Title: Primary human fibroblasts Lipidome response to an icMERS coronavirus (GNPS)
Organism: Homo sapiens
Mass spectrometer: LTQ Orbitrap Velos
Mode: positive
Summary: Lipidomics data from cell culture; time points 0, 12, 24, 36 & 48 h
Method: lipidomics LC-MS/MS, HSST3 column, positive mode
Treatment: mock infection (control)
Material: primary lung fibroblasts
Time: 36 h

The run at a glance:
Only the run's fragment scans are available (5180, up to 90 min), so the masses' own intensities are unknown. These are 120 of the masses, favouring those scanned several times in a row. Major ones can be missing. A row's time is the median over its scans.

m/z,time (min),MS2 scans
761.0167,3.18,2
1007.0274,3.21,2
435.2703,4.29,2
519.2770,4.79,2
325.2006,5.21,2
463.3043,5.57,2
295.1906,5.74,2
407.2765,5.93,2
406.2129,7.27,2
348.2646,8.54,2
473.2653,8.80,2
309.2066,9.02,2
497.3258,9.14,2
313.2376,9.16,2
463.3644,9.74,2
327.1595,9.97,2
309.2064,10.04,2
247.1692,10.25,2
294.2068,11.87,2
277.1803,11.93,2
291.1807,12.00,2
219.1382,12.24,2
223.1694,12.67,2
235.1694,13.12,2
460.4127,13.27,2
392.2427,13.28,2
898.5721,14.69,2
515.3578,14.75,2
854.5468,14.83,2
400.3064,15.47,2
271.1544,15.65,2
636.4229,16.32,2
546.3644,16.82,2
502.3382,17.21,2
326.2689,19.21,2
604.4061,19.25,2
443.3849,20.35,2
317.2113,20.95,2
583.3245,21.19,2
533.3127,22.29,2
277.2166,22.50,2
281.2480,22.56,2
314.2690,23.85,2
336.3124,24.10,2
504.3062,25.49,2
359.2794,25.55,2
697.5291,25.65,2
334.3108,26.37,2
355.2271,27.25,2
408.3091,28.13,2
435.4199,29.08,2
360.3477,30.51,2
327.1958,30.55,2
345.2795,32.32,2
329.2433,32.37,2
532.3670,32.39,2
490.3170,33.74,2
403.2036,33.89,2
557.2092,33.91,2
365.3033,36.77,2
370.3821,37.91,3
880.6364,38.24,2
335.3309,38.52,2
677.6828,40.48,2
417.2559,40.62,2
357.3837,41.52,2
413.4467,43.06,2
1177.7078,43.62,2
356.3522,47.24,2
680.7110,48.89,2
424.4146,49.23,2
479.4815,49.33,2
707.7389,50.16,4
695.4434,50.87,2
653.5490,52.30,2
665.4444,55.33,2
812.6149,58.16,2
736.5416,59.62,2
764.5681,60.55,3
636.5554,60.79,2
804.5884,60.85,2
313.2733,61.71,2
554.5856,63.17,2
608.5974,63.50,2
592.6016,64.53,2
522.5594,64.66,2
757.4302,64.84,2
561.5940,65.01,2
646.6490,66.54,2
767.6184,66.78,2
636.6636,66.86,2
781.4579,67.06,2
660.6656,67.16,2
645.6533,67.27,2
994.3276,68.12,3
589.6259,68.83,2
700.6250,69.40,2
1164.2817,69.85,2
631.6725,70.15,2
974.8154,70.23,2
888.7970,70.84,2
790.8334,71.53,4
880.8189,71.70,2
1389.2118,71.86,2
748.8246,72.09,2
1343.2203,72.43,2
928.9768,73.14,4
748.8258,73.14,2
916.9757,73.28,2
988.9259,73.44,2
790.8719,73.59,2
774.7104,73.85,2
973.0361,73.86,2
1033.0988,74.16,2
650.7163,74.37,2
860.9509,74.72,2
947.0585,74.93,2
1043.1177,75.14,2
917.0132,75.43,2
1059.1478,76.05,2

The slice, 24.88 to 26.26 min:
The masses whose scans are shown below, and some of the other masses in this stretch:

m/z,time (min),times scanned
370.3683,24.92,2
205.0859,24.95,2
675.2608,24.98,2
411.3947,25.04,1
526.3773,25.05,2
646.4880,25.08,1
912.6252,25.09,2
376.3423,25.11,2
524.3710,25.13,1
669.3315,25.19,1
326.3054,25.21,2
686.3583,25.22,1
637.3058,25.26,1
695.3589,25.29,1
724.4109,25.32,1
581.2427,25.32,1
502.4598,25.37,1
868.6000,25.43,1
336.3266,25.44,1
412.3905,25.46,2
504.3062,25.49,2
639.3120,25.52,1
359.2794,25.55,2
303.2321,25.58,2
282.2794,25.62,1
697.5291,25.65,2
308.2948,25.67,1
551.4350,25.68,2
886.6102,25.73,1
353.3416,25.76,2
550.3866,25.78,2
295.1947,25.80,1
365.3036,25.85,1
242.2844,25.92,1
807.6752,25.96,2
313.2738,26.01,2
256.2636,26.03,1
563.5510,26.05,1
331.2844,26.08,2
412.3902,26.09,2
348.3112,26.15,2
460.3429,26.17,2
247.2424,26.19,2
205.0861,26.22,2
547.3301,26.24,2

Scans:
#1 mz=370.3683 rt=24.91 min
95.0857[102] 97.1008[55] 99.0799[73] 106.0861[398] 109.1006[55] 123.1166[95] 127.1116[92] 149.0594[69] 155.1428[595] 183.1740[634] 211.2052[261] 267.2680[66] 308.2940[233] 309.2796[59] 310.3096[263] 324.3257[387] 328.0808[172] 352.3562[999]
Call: The ion is C23H48NO2+.
Chance of each structure for C23H47NO2 [M+H]+: CCCCCCCCCCCCCCCCCNCCCCCC(=O)O 0.05; 2-[2-hydroxyethyl(nonadec-1-enyl)amino]ethanol, CCCCCCCCCCCCCCCCCC=CN(CCO)CCO 0.05; none of these 0.90
Assigned peaks: 95.0857 C7H11+; 97.1008 C7H13+; 99.0799 C6H11O+; 106.0861 C4H12NO2+; 109.1006 C8H13+; 123.1166 C9H15+; 127.1116 C8H15O+; 155.1428 C10H19O+; 183.1740 C12H23O+; 211.2052 C14H27O+; 267.2680 C18H35O+; 308.2940 C20H38NO+; 310.3096 C20H40NO+ (loss of C3H8O); 324.3257 C21H42NO+ (loss of C2H6O); 352.3562 C23H46NO+ (loss of H2O)

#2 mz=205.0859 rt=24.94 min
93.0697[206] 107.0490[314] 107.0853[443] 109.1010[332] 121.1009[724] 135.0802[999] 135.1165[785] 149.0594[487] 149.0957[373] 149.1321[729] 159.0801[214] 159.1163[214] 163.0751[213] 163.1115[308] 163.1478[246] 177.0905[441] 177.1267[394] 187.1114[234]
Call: The ion is C12H13O3+.
Assigned peaks: 93.0697 C7H9+; 107.0490 C7H7O+ (loss of C5H6O2); 107.0853 C8H11+ (loss of C4H2O3); 121.1009 C9H13+ (loss of C3O3); 135.0802 C9H11O+ (loss of C3H2O2); 149.0594 C9H9O2+ (loss of C3H4O); 149.0957 C10H13O+ (loss of C2O2); 159.0801 C11H11O+ (loss of CH2O2); 163.0751 C10H11O2+ (loss of C2H2O); 177.0905 C11H13O2+ (loss of CO)

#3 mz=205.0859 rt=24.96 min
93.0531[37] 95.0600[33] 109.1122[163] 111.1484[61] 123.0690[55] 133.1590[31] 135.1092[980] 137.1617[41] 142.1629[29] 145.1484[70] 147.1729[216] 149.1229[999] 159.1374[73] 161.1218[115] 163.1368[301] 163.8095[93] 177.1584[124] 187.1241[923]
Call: The ion is C12H13O3+. A better scan would help confirm this. Much of the strong signal is not assigned to this ion.

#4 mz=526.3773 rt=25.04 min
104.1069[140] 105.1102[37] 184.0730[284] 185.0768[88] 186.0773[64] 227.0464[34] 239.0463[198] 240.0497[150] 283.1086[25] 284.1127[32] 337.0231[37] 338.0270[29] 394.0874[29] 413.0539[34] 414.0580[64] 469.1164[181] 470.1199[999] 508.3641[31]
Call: Ion formula probably C26H55NO7P+. What was isolated is the M+2 isotope of that ion.

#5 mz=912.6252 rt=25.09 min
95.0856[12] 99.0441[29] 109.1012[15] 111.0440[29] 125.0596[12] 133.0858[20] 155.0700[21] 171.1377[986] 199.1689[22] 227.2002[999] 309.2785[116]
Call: Ion formula probably C46H90NO16+.
Assigned peaks: 171.1377 C10H19O2+; 227.2002 C14H27O2+; 309.2785 C20H37O2+

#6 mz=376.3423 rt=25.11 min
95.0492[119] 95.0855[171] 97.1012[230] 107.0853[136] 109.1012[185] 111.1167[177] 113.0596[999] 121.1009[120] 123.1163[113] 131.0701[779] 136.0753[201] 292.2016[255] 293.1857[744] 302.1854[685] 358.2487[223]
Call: Ion formula probably C21H46NO4+.
Chance of each structure for C21H42O4 [M+NH4]+: 2-methyl-6-[(2R)-pentadecan-2-yl]oxyoxane-3,5-diol, CCCCCCCCCCCCCC(C)OC1OC(C)C(O)CC1O 0.32; none of these 0.68
Assigned peaks: 95.0492 C6H7O+; 95.0855 C7H11+; 97.1012 C7H13+; 107.0853 C8H11+; 109.1012 C8H13+; 111.1167 C8H15+; 113.0596 C6H9O2+; 121.1009 C9H13+; 123.1163 C9H15+; 131.0701 C6H11O3+

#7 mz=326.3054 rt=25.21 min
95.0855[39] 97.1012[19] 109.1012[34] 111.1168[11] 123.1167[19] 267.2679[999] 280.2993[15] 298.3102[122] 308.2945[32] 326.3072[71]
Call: Ion C20H40NO2+, likely [M+H]+ of C20H39NO2; structure open.
Chance of each structure for C20H39NO2 [M+H]+: N-(2-oxoethyl)octadecanamide, CCCCCCCCCCCCCCCCCC(=O)NCC=O 0.13; none of these 0.87
Assigned peaks: 267.2679 C18H35O+ (loss of C2H5NO); 298.3102 C19H40NO+ (loss of CO); 326.3072 C20H40NO2+ (precursor)

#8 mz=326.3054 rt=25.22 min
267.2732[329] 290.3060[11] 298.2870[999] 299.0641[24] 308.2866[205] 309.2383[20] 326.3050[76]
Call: The ion is C20H40NO2+.

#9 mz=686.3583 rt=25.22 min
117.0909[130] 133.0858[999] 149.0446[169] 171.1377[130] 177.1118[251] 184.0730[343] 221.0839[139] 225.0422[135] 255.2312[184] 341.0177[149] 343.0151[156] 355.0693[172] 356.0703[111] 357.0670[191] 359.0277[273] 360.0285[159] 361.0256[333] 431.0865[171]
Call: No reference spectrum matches. Formula: undetermined.

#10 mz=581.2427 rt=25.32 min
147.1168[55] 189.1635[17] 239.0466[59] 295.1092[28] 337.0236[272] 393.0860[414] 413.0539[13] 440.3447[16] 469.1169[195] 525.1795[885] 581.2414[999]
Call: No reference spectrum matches. Formula candidates: C23H42NaO15+, score 0.09. Losses from the precursor: C4H8 to 525.1795. By mass alone: 147.1168 C11H15+.

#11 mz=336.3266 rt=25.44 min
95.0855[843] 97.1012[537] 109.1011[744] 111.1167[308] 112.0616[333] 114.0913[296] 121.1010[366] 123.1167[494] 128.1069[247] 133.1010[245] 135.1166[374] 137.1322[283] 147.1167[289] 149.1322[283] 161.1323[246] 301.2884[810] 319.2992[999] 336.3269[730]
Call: A weak lead: FA 22:2 amide, C22H41NO, [M+H]+.
Assigned peaks: 95.0855 C7H11+; 97.1012 C7H13+; 109.1011 C8H13+; 111.1167 C8H15+; 114.0913 C6H12NO+; 121.1010 C9H13+; 123.1167 C9H15+; 128.1069 C7H14NO+; 133.1010 C10H13+; 135.1166 C10H15+; 137.1322 C10H17+; 147.1167 C11H15+; 149.1322 C11H17+; 161.1323 C12H17+; 301.2884 C22H37+ (loss of H2O + NH3); 319.2992 C22H39O+ (loss of NH3); 336.3269 C22H42NO+ (precursor)

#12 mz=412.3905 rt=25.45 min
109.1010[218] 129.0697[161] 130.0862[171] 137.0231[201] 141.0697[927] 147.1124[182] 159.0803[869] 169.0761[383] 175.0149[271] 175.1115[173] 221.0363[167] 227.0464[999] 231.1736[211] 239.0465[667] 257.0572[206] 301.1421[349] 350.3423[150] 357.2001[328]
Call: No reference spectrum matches. Formula: undetermined. By mass alone: 147.1124 C6H15N2O2+, 141.0697 C11H9+, 129.0697 C10H9+, 109.1010 C8H13+.

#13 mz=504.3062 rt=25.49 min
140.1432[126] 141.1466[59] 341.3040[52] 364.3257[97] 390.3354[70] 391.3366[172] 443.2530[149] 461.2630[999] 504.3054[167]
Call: Probably LPE 18:0, C23H48NO7P, as [M+Na]+.
Assigned peaks: 140.1432 C9H18N+; 341.3040 C21H41O3+; 443.2530 C21H41NaO6P+ (loss of C2H7NO); 461.2630 C21H43NaO7P+ (loss of C2H5N); 504.3054 C23H48NNaO7P+ (precursor)

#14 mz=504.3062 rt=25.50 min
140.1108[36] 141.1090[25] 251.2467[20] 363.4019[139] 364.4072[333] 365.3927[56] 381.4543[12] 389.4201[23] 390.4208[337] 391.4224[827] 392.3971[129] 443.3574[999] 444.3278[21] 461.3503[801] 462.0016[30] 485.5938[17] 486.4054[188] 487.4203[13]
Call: The ion is C23H48NNaO7P+. A better scan would help confirm this. Much of the strong signal is not assigned to this ion.

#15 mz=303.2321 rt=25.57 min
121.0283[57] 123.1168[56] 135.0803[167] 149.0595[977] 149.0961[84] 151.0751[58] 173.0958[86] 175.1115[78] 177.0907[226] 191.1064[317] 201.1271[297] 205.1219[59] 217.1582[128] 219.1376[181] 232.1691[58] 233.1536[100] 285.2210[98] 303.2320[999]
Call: The ion is C20H31O2+.
Assigned peaks: 121.0283 C7H5O2+; 123.1168 C9H15+; 135.0803 C9H11O+; 149.0595 C9H9O2+; 149.0961 C10H13O+; 151.0751 C9H11O2+; 173.0958 C12H13O+; 175.1115 C12H15O+; 177.0907 C11H13O2+; 191.1064 C12H15O2+; 201.1271 C14H17O+; 205.1219 C13H17O2+ (loss of C7H14); 217.1582 C15H21O+ (loss of C5H10O); 219.1376 C14H19O2+ (loss of C6H12); 233.1536 C15H21O2+ (loss of C5H10); 285.2210 C20H29O+ (loss of H2O); 303.2320 C20H31O2+ (precursor)

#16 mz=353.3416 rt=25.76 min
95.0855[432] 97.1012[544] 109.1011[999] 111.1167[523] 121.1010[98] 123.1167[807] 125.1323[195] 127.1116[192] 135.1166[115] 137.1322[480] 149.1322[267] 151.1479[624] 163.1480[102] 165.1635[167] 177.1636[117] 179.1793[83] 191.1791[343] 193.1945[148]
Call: Ion C23H45O2+, likely [M+H]+ of C23H44O2; structure open.
Assigned peaks: 95.0855 C7H11+; 97.1012 C7H13+; 109.1011 C8H13+; 111.1167 C8H15+; 121.1010 C9H13+; 123.1167 C9H15+; 125.1323 C9H17+; 127.1116 C8H15O+; 135.1166 C10H15+; 137.1322 C10H17+; 149.1322 C11H17+; 151.1479 C11H19+; 163.1480 C12H19+; 165.1635 C12H21+; 177.1636 C13H21+; 179.1793 C13H23+; 191.1791 C14H23+; 193.1945 C14H25+

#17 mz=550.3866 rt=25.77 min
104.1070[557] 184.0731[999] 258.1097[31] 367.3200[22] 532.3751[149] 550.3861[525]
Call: LPC 20:1, C28H56NO7P, [M+H]+; lysophosphatidylcholine by its class-specific fragments. The chain is known only by its carbons and double bonds.
Assigned peaks: 104.1070 C5H14NO+; 184.0731 C5H15NO4P+; 532.3751 C28H55NO6P+ (loss of H2O); 550.3861 C28H57NO7P+ (precursor)

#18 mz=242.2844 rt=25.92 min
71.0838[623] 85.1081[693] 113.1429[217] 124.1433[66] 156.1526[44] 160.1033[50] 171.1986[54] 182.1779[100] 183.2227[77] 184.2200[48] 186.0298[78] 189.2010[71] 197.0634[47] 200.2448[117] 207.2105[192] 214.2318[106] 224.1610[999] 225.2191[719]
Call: Ion formula probably C16H36N+. Much of the strong signal is not assigned to this ion.

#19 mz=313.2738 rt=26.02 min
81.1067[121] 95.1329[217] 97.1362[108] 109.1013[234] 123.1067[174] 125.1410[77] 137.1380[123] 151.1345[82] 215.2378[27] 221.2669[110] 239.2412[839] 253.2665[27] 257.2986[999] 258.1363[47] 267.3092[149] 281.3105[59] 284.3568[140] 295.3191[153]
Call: The ion is C19H37O3+. A better scan would help confirm this. Much of the strong signal is not assigned to this ion.

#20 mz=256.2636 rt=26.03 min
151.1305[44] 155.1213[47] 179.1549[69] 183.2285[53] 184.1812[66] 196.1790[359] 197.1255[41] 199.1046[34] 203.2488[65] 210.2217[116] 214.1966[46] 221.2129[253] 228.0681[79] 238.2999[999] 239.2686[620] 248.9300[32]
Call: Ion formula probably C16H34NO+. A better scan would help confirm this.

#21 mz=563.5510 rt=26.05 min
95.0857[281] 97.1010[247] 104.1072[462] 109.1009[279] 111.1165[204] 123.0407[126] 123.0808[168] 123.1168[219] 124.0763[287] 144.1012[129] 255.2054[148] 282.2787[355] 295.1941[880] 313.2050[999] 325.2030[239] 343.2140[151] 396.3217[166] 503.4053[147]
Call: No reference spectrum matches. Formula: undetermined. By mass alone: 124.0763 C7H10NO+, 123.1168 C9H15+, 111.1165 C8H15+, 109.1009 C8H13+, 104.1072 C5H14NO+, 97.1010 C7H13+, 95.0857 C7H11+.

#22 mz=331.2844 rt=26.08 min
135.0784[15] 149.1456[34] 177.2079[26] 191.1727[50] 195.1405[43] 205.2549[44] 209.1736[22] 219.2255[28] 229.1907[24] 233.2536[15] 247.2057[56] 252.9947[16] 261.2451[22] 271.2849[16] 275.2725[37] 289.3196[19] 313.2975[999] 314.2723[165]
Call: Ion formula probably C19H39O4+. A better scan would help confirm this. Much of the strong signal is not assigned to this ion.

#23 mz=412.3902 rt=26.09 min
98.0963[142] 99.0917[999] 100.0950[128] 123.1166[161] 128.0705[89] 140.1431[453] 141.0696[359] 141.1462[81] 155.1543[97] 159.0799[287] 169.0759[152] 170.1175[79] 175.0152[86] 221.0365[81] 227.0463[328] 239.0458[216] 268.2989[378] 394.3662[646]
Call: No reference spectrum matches. Formula: undetermined. By mass alone: 155.1543 C9H19N2+, 141.0696 C11H9+, 140.1431 C9H18N+, 123.1166 C9H15+, 99.0917 C5H11N2+, 98.0963 C6H12N+.

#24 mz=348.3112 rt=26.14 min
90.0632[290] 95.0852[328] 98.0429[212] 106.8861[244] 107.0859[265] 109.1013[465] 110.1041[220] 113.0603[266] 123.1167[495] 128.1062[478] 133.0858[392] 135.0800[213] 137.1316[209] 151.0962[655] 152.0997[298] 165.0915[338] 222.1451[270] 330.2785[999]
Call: Ion formula probably C19H42NO4+. Another ion of the same compound would help confirm this.
Assigned peaks: 95.0852 C7H11+; 107.0859 C8H11+; 109.1013 C8H13+; 113.0603 C6H9O2+; 123.1167 C9H15+; 135.0800 C9H11O+; 137.1316 C10H17+; 151.0962 C6H15O4+

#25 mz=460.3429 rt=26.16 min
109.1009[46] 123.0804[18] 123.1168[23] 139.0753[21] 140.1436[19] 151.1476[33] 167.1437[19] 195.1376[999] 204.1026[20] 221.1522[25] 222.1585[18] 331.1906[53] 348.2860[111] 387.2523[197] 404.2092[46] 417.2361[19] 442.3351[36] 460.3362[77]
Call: The ion is C28H46NO4+.
Chance of each structure for C28H42O4 [M+NH4]+: CC(C)(C)c1cc(OOc2cc(C(C)(C)C)c(O)c(C(C)(C)C)c2)cc(C(C)(C)C)c1O 0.21; none of these 0.79
Assigned peaks: 109.1009 C8H13+; 195.1376 C12H19O2+; 331.1906 C20H27O4+; 387.2523 C24H35O4+ (loss of C4H11N)

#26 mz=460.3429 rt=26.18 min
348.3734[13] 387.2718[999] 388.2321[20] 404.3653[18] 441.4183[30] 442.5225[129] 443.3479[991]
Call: The ion is C28H46NO4+. A better scan would help confirm this. Much of the strong signal is not assigned to this ion.

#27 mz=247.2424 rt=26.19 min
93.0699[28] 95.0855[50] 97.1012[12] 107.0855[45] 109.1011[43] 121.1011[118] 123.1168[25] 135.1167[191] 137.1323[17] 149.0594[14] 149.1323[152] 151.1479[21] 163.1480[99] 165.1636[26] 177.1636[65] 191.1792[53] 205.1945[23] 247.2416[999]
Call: The ion is C18H31+.
Assigned peaks: 93.0699 C7H9+; 95.0855 C7H11+; 97.1012 C7H13+; 107.0855 C8H11+; 109.1011 C8H13+; 121.1011 C9H13+; 123.1168 C9H15+; 135.1167 C10H15+; 137.1323 C10H17+; 149.1323 C11H17+ (loss of C7H14); 151.1479 C11H19+ (loss of C7H12); 163.1480 C12H19+ (loss of C6H12); 165.1636 C12H21+ (loss of C6H10); 177.1636 C13H21+ (loss of C5H10); 191.1792 C14H23+ (loss of C4H8); 205.1945 C15H25+ (loss of C3H6); 247.2416 C18H31+ (precursor)

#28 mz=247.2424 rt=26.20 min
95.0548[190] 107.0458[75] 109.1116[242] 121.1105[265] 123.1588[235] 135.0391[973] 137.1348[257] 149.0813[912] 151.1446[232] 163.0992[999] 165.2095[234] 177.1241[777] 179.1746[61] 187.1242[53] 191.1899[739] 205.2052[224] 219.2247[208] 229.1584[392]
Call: The ion is C18H31+. A better scan would help confirm this. Much of the strong signal is not assigned to this ion.

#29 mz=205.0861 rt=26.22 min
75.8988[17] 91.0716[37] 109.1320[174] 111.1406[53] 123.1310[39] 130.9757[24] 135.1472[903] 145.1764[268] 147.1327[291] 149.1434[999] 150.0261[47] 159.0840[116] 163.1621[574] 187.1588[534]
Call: The ion is C12H13O3+. A better scan would help confirm this. Much of the strong signal is not assigned to this ion.

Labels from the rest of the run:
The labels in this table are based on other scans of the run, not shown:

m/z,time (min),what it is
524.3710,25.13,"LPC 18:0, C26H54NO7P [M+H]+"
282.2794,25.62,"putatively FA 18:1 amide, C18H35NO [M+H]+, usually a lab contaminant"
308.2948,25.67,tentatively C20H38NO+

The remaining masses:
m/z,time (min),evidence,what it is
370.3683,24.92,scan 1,C23H48NO2+
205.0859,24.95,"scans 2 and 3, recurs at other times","C12H13O3+ (perhaps background, or a peak's tail)"
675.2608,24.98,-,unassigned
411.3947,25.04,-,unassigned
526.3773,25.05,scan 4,perhaps an isotope peak of C26H55NO7P+
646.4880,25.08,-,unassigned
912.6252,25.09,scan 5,tentatively C46H90NO16+
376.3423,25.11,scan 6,tentatively C21H46NO4+
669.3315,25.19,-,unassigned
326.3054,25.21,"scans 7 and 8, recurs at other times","probably C20H39NO2 [M+H]+ (perhaps background, or a peak's tail)"
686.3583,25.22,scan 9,unassigned
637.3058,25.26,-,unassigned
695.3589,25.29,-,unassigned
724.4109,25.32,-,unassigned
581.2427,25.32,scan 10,unassigned
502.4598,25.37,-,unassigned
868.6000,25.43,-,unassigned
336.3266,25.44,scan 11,"tentatively FA 22:2 amide, C22H41NO [M+H]+, usually a lab contaminant"
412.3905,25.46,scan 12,unassigned
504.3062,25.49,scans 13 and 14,"likely LPE 18:0, C23H48NO7P [M+Na]+"
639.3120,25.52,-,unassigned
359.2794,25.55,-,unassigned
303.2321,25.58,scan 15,C20H31O2+
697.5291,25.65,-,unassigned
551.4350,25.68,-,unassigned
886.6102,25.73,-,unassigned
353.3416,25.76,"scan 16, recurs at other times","probably C23H44O2 [M+H]+ (perhaps background, or a peak's tail)"
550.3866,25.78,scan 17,"LPC 20:1, C28H56NO7P [M+H]+"
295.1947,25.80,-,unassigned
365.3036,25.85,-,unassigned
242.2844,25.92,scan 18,tentatively C16H36N+ (the spectrum may be mixed)
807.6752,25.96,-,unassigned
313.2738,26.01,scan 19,probably C19H37O3+ (the spectrum may be mixed)
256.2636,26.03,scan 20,tentatively C16H34NO+
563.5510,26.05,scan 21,unassigned
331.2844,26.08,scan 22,tentatively C19H39O4+ (the spectrum may be mixed)
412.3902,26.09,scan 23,unassigned
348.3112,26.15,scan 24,tentatively C19H42NO4+
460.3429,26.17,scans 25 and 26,C28H46NO4+
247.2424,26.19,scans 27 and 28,C18H31+
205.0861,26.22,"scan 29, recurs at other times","probably C12H13O3+ (the spectrum may be mixed) (perhaps background, or a peak's tail)"
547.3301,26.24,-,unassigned